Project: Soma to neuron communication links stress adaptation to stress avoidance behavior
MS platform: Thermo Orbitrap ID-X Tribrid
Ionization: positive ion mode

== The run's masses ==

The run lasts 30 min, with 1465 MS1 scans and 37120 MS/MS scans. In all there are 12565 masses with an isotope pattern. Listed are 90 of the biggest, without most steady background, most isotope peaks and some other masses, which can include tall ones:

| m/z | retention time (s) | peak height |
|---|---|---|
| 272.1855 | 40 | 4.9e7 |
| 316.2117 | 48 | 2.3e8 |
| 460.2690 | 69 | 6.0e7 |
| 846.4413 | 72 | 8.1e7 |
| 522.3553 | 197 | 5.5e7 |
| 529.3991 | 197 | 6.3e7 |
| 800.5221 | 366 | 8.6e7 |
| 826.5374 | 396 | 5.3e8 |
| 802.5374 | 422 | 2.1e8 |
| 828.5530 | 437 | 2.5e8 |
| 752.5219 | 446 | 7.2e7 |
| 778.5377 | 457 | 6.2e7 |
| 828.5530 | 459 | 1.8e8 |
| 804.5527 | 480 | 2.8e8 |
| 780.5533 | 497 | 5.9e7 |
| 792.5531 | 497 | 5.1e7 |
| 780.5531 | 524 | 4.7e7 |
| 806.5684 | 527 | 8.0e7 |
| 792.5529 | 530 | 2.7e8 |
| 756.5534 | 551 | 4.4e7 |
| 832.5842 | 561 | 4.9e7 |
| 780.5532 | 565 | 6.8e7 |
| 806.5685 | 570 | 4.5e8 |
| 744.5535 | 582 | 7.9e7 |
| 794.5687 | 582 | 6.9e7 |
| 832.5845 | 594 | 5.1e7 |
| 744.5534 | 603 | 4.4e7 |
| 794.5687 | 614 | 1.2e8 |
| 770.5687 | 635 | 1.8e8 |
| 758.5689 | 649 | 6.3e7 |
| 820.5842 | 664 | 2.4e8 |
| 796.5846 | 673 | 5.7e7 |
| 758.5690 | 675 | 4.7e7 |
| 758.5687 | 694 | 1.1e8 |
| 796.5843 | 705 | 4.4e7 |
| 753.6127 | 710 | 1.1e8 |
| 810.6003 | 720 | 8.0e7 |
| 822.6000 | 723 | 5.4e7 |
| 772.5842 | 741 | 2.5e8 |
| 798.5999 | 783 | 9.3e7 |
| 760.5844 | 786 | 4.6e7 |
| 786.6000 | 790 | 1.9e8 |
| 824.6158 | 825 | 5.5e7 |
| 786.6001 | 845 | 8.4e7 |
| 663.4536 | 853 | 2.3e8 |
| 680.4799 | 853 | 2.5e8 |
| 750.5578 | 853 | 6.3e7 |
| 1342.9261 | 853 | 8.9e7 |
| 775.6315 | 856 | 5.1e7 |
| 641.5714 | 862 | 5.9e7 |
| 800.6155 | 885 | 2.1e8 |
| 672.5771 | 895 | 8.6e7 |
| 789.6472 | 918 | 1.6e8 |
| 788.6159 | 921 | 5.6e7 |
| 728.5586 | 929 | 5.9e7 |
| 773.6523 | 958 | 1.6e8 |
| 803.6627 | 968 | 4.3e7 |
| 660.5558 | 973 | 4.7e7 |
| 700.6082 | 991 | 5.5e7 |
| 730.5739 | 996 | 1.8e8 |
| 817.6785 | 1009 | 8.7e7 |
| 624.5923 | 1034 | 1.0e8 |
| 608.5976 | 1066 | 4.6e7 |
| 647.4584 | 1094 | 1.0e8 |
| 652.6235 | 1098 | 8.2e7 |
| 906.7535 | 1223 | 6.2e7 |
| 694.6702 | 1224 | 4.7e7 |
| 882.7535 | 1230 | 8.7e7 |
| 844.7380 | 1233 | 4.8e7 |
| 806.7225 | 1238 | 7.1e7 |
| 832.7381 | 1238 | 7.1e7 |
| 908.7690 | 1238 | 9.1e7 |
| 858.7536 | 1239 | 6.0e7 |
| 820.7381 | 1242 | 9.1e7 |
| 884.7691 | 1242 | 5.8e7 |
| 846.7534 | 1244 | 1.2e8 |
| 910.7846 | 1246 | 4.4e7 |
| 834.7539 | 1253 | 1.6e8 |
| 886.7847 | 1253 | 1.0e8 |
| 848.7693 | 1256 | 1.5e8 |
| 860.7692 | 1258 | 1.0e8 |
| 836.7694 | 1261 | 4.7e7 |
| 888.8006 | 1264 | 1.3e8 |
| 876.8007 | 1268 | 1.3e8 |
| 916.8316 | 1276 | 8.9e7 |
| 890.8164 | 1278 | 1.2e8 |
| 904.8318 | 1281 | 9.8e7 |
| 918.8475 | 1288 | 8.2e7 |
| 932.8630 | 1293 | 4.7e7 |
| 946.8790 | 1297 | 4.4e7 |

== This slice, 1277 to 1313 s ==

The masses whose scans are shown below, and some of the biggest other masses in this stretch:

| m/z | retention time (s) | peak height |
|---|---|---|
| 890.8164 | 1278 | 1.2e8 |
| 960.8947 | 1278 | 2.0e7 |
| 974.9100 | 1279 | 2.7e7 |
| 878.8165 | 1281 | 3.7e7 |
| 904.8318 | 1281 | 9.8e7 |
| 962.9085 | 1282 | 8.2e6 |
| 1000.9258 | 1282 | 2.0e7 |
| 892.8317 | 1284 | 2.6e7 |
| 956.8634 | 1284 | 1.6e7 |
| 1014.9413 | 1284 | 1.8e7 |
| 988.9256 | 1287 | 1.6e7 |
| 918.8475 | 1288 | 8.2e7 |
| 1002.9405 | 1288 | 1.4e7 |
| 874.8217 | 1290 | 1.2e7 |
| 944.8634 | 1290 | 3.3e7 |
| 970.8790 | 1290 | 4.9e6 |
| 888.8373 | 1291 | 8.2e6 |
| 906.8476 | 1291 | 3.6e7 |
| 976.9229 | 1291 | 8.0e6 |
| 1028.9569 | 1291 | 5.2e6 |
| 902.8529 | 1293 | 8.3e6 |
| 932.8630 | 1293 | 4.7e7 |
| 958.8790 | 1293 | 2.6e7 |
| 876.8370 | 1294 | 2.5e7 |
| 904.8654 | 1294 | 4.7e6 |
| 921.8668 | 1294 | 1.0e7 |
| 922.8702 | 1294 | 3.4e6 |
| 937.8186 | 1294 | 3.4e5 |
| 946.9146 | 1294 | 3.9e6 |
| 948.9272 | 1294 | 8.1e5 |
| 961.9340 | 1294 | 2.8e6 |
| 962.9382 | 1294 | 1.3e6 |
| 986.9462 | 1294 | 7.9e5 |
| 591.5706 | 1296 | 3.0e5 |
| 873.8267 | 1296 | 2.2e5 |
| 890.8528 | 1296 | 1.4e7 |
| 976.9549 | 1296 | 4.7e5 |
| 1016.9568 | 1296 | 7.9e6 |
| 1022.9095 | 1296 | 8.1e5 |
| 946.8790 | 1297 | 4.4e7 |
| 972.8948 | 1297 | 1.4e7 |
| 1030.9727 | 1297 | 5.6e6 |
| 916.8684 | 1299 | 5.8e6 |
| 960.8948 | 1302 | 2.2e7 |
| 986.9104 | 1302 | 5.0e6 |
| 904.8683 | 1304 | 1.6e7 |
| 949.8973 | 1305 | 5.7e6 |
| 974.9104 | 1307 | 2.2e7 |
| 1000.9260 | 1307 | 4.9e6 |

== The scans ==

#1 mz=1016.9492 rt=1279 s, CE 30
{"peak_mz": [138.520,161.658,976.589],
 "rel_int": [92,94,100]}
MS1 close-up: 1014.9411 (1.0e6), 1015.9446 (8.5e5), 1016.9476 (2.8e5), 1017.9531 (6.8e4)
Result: Ion formula probably C65H124NO6+. What was isolated is the M+2 isotope of that ion.

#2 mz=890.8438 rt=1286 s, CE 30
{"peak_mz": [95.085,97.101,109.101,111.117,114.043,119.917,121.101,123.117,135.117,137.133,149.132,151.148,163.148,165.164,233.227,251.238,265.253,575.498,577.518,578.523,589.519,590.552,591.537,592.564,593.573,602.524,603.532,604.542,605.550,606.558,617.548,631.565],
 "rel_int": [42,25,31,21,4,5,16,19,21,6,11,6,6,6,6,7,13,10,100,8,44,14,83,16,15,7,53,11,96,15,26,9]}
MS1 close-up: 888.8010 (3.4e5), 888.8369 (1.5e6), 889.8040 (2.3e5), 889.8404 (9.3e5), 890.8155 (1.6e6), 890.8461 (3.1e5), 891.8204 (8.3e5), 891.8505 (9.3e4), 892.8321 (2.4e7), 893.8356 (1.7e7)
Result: Ion formula probably C57H110NO5+. The spectrum may be mixed.

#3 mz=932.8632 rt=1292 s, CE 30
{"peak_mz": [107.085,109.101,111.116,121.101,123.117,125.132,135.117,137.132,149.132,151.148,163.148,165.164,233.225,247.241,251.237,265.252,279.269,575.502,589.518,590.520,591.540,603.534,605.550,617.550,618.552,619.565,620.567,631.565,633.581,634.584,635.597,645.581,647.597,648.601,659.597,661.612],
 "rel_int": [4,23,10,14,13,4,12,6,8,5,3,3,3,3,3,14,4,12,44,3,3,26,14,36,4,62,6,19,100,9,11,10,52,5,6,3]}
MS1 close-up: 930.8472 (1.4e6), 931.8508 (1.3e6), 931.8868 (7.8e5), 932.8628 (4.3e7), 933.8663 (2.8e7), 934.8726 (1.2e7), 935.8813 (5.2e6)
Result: triacylglycerol; TG 56:2; C59H110O6; [M+NH4]+.
Peak formulas, by exact mass: 659.597: C43H79O4+ | 647.597: C42H79O4+ | 645.581: C42H77O4+ | 635.597: C41H79O4+ | 633.581: C41H77O4+ | 631.565: C41H75O4+ | 619.565: C40H75O4+ | 617.550: C40H73O4+ | 605.550: C39H73O4+ | 603.534: C39H71O4+ | 589.518: C38H69O4+ | 575.502: C37H67O4+ | 265.252: C18H33O+ | 151.148: C11H19+ | 149.132: C11H17+ | 137.132: C10H17+ | 135.117: C10H15+ | 125.132: C9H17+ | 123.117: C9H15+ | 121.101: C9H13+ | 111.116: C8H15+ | 109.101: C8H13+

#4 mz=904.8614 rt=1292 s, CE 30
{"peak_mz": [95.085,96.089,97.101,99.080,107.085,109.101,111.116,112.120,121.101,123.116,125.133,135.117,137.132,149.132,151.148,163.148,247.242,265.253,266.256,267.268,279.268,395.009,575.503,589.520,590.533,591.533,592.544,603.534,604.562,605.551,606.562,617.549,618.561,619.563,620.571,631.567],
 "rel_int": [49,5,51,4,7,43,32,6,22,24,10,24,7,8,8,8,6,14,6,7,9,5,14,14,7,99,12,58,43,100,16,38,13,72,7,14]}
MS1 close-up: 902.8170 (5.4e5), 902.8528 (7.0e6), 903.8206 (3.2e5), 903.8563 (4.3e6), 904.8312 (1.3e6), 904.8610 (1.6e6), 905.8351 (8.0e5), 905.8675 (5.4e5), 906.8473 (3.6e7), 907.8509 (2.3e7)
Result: Ion formula probably C58H112NO5+. What was isolated is the M+2 isotope of that ion. (p = 0.50)

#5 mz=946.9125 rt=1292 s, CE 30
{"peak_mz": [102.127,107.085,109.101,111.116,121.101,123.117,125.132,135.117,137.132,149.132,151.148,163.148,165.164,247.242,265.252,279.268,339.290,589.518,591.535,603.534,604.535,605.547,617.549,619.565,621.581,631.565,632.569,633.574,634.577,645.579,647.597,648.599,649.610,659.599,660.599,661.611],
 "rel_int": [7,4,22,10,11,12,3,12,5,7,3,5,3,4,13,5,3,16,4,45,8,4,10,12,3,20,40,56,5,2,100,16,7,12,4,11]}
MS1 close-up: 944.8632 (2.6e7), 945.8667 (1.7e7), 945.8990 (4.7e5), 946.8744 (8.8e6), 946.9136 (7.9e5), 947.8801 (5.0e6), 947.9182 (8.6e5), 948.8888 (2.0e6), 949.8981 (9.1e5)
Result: Fragments with one fitting formula: 149.132 C11H17+, 135.117 C10H15+, 123.117 C9H15+, 121.101 C9H13+, 111.116 C8H15+, 109.101 C8H13+, 102.127 C6H16N+. The spectrum may be mixed.

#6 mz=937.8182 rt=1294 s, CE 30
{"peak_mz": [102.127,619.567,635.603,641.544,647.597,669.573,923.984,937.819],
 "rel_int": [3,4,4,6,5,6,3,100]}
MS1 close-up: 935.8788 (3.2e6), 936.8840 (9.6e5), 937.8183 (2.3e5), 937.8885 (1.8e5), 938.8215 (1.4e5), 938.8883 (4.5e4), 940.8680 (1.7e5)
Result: Comes out with scan 3, and the two masses fit one molecule, C59H110O6, as [M+NH4]+ there and [M+Na]+ here. So this ion is probably C59H110NaO6+.

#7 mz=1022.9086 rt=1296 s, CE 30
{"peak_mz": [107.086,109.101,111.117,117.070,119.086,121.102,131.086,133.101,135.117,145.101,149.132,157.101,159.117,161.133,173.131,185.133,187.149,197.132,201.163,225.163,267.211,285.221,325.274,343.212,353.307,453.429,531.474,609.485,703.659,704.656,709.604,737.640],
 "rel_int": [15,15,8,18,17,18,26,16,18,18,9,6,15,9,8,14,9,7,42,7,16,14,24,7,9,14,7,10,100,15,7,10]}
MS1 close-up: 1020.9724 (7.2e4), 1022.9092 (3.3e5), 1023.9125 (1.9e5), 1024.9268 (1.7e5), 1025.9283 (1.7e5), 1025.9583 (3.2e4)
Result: Ion formula probably C66H120NO6+.
Peak formulas, by exact mass: 704.656: C45H86NO4+ | 703.659: C46H87O4+ | 609.485: C40H65O4+ | 453.429: C29H57O3+ | 343.212: C18H31O6+ | 285.221: C20H29O+ | 267.211: C20H27+ | 225.163: C17H21+ | 201.163: C15H21+ | 197.132: C15H17+ | 173.131: C13H17+ | 161.133: C12H17+ | 159.117: C12H15+ | 157.101: C12H13+ | 149.132: C11H17+ | 145.101: C11H13+ | 135.117: C10H15+ | 133.101: C10H13+ | 131.086: C10H11+ | 121.102: C9H13+ | 119.086: C9H11+ | 117.070: C9H9+ | 111.117: C8H15+ | 109.101: C8H13+ | 107.086: C8H11+

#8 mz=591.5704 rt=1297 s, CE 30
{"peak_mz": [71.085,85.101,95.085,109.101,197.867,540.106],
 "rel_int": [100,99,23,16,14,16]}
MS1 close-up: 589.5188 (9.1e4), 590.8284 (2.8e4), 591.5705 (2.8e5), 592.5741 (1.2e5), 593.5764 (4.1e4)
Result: Precursor ion composition C39H75O3+; no structure assigned.
Peak formulas, by exact mass: 109.101: C8H13+ | 95.085: C7H11+ | 85.101: C6H13+ | 71.085: C5H11+

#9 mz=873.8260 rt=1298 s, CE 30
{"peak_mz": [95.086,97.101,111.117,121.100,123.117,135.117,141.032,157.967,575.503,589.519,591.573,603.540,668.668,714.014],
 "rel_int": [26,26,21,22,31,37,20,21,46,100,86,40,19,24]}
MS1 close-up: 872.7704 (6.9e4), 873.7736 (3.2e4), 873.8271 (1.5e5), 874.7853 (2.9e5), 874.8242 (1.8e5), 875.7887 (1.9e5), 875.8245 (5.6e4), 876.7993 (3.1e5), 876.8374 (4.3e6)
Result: Likely formula C57H108O5 ([M+H]+, ion C57H109O5+). (p = 0.98). Likely class: Glycerolipids.
Peak formulas, by exact mass: 589.519: C38H69O4+ | 575.503: C37H67O4+ | 135.117: C10H15+ | 123.117: C9H15+ | 121.100: C9H13+ | 111.117: C8H15+ | 97.101: C7H13+ | 95.086: C7H11+

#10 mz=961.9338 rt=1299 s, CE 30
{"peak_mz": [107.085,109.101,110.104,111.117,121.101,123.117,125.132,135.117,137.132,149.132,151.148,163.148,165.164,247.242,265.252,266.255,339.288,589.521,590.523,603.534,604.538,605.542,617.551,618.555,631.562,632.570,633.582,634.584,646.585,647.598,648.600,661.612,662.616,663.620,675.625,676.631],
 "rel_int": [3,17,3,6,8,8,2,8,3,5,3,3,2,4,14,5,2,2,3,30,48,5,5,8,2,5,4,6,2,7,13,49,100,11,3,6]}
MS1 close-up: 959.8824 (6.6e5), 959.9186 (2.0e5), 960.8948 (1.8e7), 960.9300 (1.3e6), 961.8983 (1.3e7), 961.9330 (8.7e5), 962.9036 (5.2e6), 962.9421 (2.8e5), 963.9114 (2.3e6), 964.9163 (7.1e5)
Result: Fragments with one fitting formula: 135.117 C10H15+, 123.117 C9H15+, 121.101 C9H13+, 111.117 C8H15+, 109.101 C8H13+. The spectrum may be mixed.

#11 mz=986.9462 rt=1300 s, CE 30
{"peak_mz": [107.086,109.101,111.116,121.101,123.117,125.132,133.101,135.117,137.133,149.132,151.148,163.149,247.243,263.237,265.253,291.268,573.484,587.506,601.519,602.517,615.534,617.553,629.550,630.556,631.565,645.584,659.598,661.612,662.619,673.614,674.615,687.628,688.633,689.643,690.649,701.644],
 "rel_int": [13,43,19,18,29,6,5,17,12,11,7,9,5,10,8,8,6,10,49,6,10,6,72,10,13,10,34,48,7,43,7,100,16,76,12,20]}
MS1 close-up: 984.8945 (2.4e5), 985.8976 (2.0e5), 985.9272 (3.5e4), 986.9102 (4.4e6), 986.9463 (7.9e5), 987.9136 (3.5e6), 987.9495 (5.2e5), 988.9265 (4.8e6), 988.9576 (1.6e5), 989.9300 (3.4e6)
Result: Ion formula probably C64H124NO5+. Another ion of the same compound would help confirm this. (p = 0.62) The spectrum may be mixed.
Peak formulas, by exact mass: 701.644: C46H85O4+ | 689.643: C45H85O4+ | 687.628: C45H83O4+ | 661.612: C43H81O4+ | 631.565: C41H75O4+ | 291.268: C20H35O+ | 263.237: C18H31O+ | 151.148: C11H19+ | 149.132: C11H17+ | 137.133: C10H17+ | 135.117: C10H15+ | 133.101: C10H13+ | 125.132: C9H17+ | 123.117: C9H15+ | 121.101: C9H13+ | 111.116: C8H15+ | 109.101: C8H13+ | 107.086: C8H11+

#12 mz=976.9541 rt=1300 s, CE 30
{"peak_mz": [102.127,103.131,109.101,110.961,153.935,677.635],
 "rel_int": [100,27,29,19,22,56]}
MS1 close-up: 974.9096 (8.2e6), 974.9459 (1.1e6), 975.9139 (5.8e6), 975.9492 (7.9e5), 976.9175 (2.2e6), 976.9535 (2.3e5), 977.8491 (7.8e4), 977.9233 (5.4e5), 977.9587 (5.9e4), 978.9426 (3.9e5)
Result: Fragments with one fitting formula: 109.101 C8H13+, 102.127 C6H16N+. The spectrum may be mixed.

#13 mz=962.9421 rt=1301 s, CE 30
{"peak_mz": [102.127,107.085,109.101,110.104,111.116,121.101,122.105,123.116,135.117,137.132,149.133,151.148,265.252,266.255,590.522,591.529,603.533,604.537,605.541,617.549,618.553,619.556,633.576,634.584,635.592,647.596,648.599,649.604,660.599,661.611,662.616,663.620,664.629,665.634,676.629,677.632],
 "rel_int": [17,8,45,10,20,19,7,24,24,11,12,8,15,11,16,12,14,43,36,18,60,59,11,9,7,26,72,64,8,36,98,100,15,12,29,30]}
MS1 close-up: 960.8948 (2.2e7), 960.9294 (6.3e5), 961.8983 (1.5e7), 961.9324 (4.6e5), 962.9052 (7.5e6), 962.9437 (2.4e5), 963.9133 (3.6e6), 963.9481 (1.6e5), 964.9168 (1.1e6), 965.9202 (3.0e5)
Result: Fragments with one fitting formula: 151.148 C11H19+, 149.133 C11H17+, 137.132 C10H17+, 135.117 C10H15+, 123.116 C9H15+, 121.101 C9H13+, 111.116 C8H15+, 109.101 C8H13+, 107.085 C8H11+, 102.127 C6H16N+. The spectrum may be mixed.

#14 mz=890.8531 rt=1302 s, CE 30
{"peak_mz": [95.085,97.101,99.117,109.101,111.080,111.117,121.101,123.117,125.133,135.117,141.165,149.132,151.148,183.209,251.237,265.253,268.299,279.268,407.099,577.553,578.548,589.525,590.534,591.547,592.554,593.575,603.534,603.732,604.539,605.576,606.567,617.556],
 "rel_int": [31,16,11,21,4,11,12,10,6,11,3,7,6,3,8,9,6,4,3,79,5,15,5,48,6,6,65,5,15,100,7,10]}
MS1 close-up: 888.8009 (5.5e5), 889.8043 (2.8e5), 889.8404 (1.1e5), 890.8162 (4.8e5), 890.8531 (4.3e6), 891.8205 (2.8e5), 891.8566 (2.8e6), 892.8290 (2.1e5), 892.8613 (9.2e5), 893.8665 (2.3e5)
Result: Elutes with scan 9, and together they fit one molecule, C57H108O5, as [M+H]+ there and [M+NH4]+ here. The ion is then C57H112NO5+.

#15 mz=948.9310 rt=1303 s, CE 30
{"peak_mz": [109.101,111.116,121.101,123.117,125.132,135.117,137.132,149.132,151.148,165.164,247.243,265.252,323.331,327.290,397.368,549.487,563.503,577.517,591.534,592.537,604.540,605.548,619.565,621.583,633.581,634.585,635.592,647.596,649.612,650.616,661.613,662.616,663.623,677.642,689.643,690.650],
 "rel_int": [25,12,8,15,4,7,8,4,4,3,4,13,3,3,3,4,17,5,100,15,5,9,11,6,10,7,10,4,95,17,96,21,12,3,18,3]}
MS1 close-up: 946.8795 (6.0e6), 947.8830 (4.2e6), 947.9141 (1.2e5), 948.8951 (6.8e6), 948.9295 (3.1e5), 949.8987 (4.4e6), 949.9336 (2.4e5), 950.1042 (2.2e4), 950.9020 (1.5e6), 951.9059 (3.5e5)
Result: Ion formula probably C61H122NO5+. Some main peaks are unassigned, so the spectrum may be mixed. The spectrum may be mixed.

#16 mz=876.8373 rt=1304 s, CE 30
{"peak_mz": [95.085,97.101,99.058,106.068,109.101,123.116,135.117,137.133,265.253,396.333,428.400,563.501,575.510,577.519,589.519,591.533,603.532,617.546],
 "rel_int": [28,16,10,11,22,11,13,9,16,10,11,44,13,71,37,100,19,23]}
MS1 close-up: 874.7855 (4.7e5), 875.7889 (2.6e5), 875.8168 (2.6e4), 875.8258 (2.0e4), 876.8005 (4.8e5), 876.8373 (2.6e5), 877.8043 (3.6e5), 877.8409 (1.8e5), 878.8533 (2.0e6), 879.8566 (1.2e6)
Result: Likely formula C56H106O5 ([M+NH4]+, ion C56H110NO5+). (p = 0.90) Likely class: Glycerolipids. The spectrum may be mixed.
Peak formulas, by exact mass: 591.533: C38H71O4+ | 577.519: C37H69O4+ | 563.501: C36H67O4+ | 428.400: C30H52O+• | 265.253: C18H33O+ | 137.133: C10H17+ | 135.117: C10H15+ | 123.116: C9H15+ | 109.101: C8H13+ | 97.101: C7H13+ | 95.085: C7H11+

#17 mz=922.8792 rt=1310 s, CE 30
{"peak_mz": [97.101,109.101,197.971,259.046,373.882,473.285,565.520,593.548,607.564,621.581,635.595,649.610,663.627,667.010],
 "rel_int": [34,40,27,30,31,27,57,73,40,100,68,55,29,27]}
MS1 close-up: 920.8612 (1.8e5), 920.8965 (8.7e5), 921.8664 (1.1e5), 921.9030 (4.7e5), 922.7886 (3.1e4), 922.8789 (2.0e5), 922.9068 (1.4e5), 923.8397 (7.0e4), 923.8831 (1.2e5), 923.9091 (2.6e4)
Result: Level 3: TG 55:0 | C58H112O6 | [M+NH4]+.
Peak formulas, by exact mass: 663.627: C43H83O4+ | 649.610: C42H81O4+ | 635.595: C41H79O4+ | 621.581: C40H77O4+ | 607.564: C39H75O4+ | 593.548: C38H73O4+ | 109.101: C8H13+ | 97.101: C7H13+

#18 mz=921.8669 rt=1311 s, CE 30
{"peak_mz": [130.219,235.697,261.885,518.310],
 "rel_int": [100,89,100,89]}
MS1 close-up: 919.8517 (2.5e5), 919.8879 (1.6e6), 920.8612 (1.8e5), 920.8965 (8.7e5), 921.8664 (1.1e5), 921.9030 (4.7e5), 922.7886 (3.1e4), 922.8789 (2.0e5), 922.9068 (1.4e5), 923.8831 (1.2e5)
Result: Ion formula probably C58H114NO6+. What was isolated is the M+1 isotope of that ion. The spectrum may be mixed.

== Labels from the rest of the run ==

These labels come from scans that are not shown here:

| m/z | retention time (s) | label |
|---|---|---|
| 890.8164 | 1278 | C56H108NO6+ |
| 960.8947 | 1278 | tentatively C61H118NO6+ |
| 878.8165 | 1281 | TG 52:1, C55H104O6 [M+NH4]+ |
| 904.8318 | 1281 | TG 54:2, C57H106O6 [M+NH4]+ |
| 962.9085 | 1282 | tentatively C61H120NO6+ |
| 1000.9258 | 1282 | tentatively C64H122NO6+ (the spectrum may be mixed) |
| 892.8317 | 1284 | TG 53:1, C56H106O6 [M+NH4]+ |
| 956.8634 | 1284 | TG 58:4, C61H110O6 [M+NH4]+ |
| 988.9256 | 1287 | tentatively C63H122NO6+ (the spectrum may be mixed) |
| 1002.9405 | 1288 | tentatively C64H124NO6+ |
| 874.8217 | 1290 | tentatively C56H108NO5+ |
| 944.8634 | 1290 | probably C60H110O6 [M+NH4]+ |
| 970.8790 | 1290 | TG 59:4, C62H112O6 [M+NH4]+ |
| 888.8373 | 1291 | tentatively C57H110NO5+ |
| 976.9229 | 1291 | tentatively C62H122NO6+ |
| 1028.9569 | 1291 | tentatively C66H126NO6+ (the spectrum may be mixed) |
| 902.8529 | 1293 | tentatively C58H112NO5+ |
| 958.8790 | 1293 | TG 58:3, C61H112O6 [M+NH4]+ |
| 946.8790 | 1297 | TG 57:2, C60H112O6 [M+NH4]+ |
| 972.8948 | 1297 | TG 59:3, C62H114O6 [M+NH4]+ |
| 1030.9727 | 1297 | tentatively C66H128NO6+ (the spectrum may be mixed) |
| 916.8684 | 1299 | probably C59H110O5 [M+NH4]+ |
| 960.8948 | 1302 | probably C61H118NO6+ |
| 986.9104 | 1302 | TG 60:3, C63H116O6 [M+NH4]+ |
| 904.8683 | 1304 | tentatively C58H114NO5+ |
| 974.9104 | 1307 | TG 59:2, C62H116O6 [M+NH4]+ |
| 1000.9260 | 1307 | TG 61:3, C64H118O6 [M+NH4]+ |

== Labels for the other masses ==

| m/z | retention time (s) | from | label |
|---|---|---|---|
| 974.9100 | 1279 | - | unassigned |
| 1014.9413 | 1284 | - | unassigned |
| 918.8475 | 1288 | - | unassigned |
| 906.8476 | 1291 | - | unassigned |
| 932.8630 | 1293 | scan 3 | TG 56:2, C59H110O6 [M+NH4]+ |
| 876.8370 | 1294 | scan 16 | probably C56H106O5 [M+NH4]+ (the spectrum may be mixed) |
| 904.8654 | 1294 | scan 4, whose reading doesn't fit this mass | unassigned |
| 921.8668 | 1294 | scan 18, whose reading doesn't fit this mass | unassigned |
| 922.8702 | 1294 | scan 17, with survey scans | probably an isotope peak of 921.8668, and not the ion that its scan alone suggests |
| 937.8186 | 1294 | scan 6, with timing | probably [M+Na]+ of the molecule that gives 932.8630 (TG 56:2) |
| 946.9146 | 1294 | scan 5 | unassigned |
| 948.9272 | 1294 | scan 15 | tentatively C61H122NO5+ (the spectrum may be mixed) |
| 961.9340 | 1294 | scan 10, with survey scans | probably an isotope peak of 960.9305 |
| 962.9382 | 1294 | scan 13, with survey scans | probably an isotope peak of 960.9305 |
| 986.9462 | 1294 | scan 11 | tentatively C64H124NO5+ (the spectrum may be mixed) |
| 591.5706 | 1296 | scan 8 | C39H75O3+ |
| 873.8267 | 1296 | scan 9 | probably C57H108O5 [M+H]+ |
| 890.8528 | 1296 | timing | probably [M+NH4]+ of the molecule that gives 873.8267 (C57H108O5) |
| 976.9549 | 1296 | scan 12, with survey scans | probably an isotope peak of 974.9459 |
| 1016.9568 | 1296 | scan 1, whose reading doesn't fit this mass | unassigned |
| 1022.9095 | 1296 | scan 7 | tentatively C66H120NO6+ |
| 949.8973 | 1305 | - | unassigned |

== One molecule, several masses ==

- At 1293 s, 2 masses probably come from one molecule, TG 56:2 (C59H110O6): 932.8630 [M+NH4]+ and 937.8186 [M+Na]+.
- At 1296 s, 2 masses probably come from one molecule, C57H108O5: 873.8267 [M+H]+ and 890.8528 [M+NH4]+.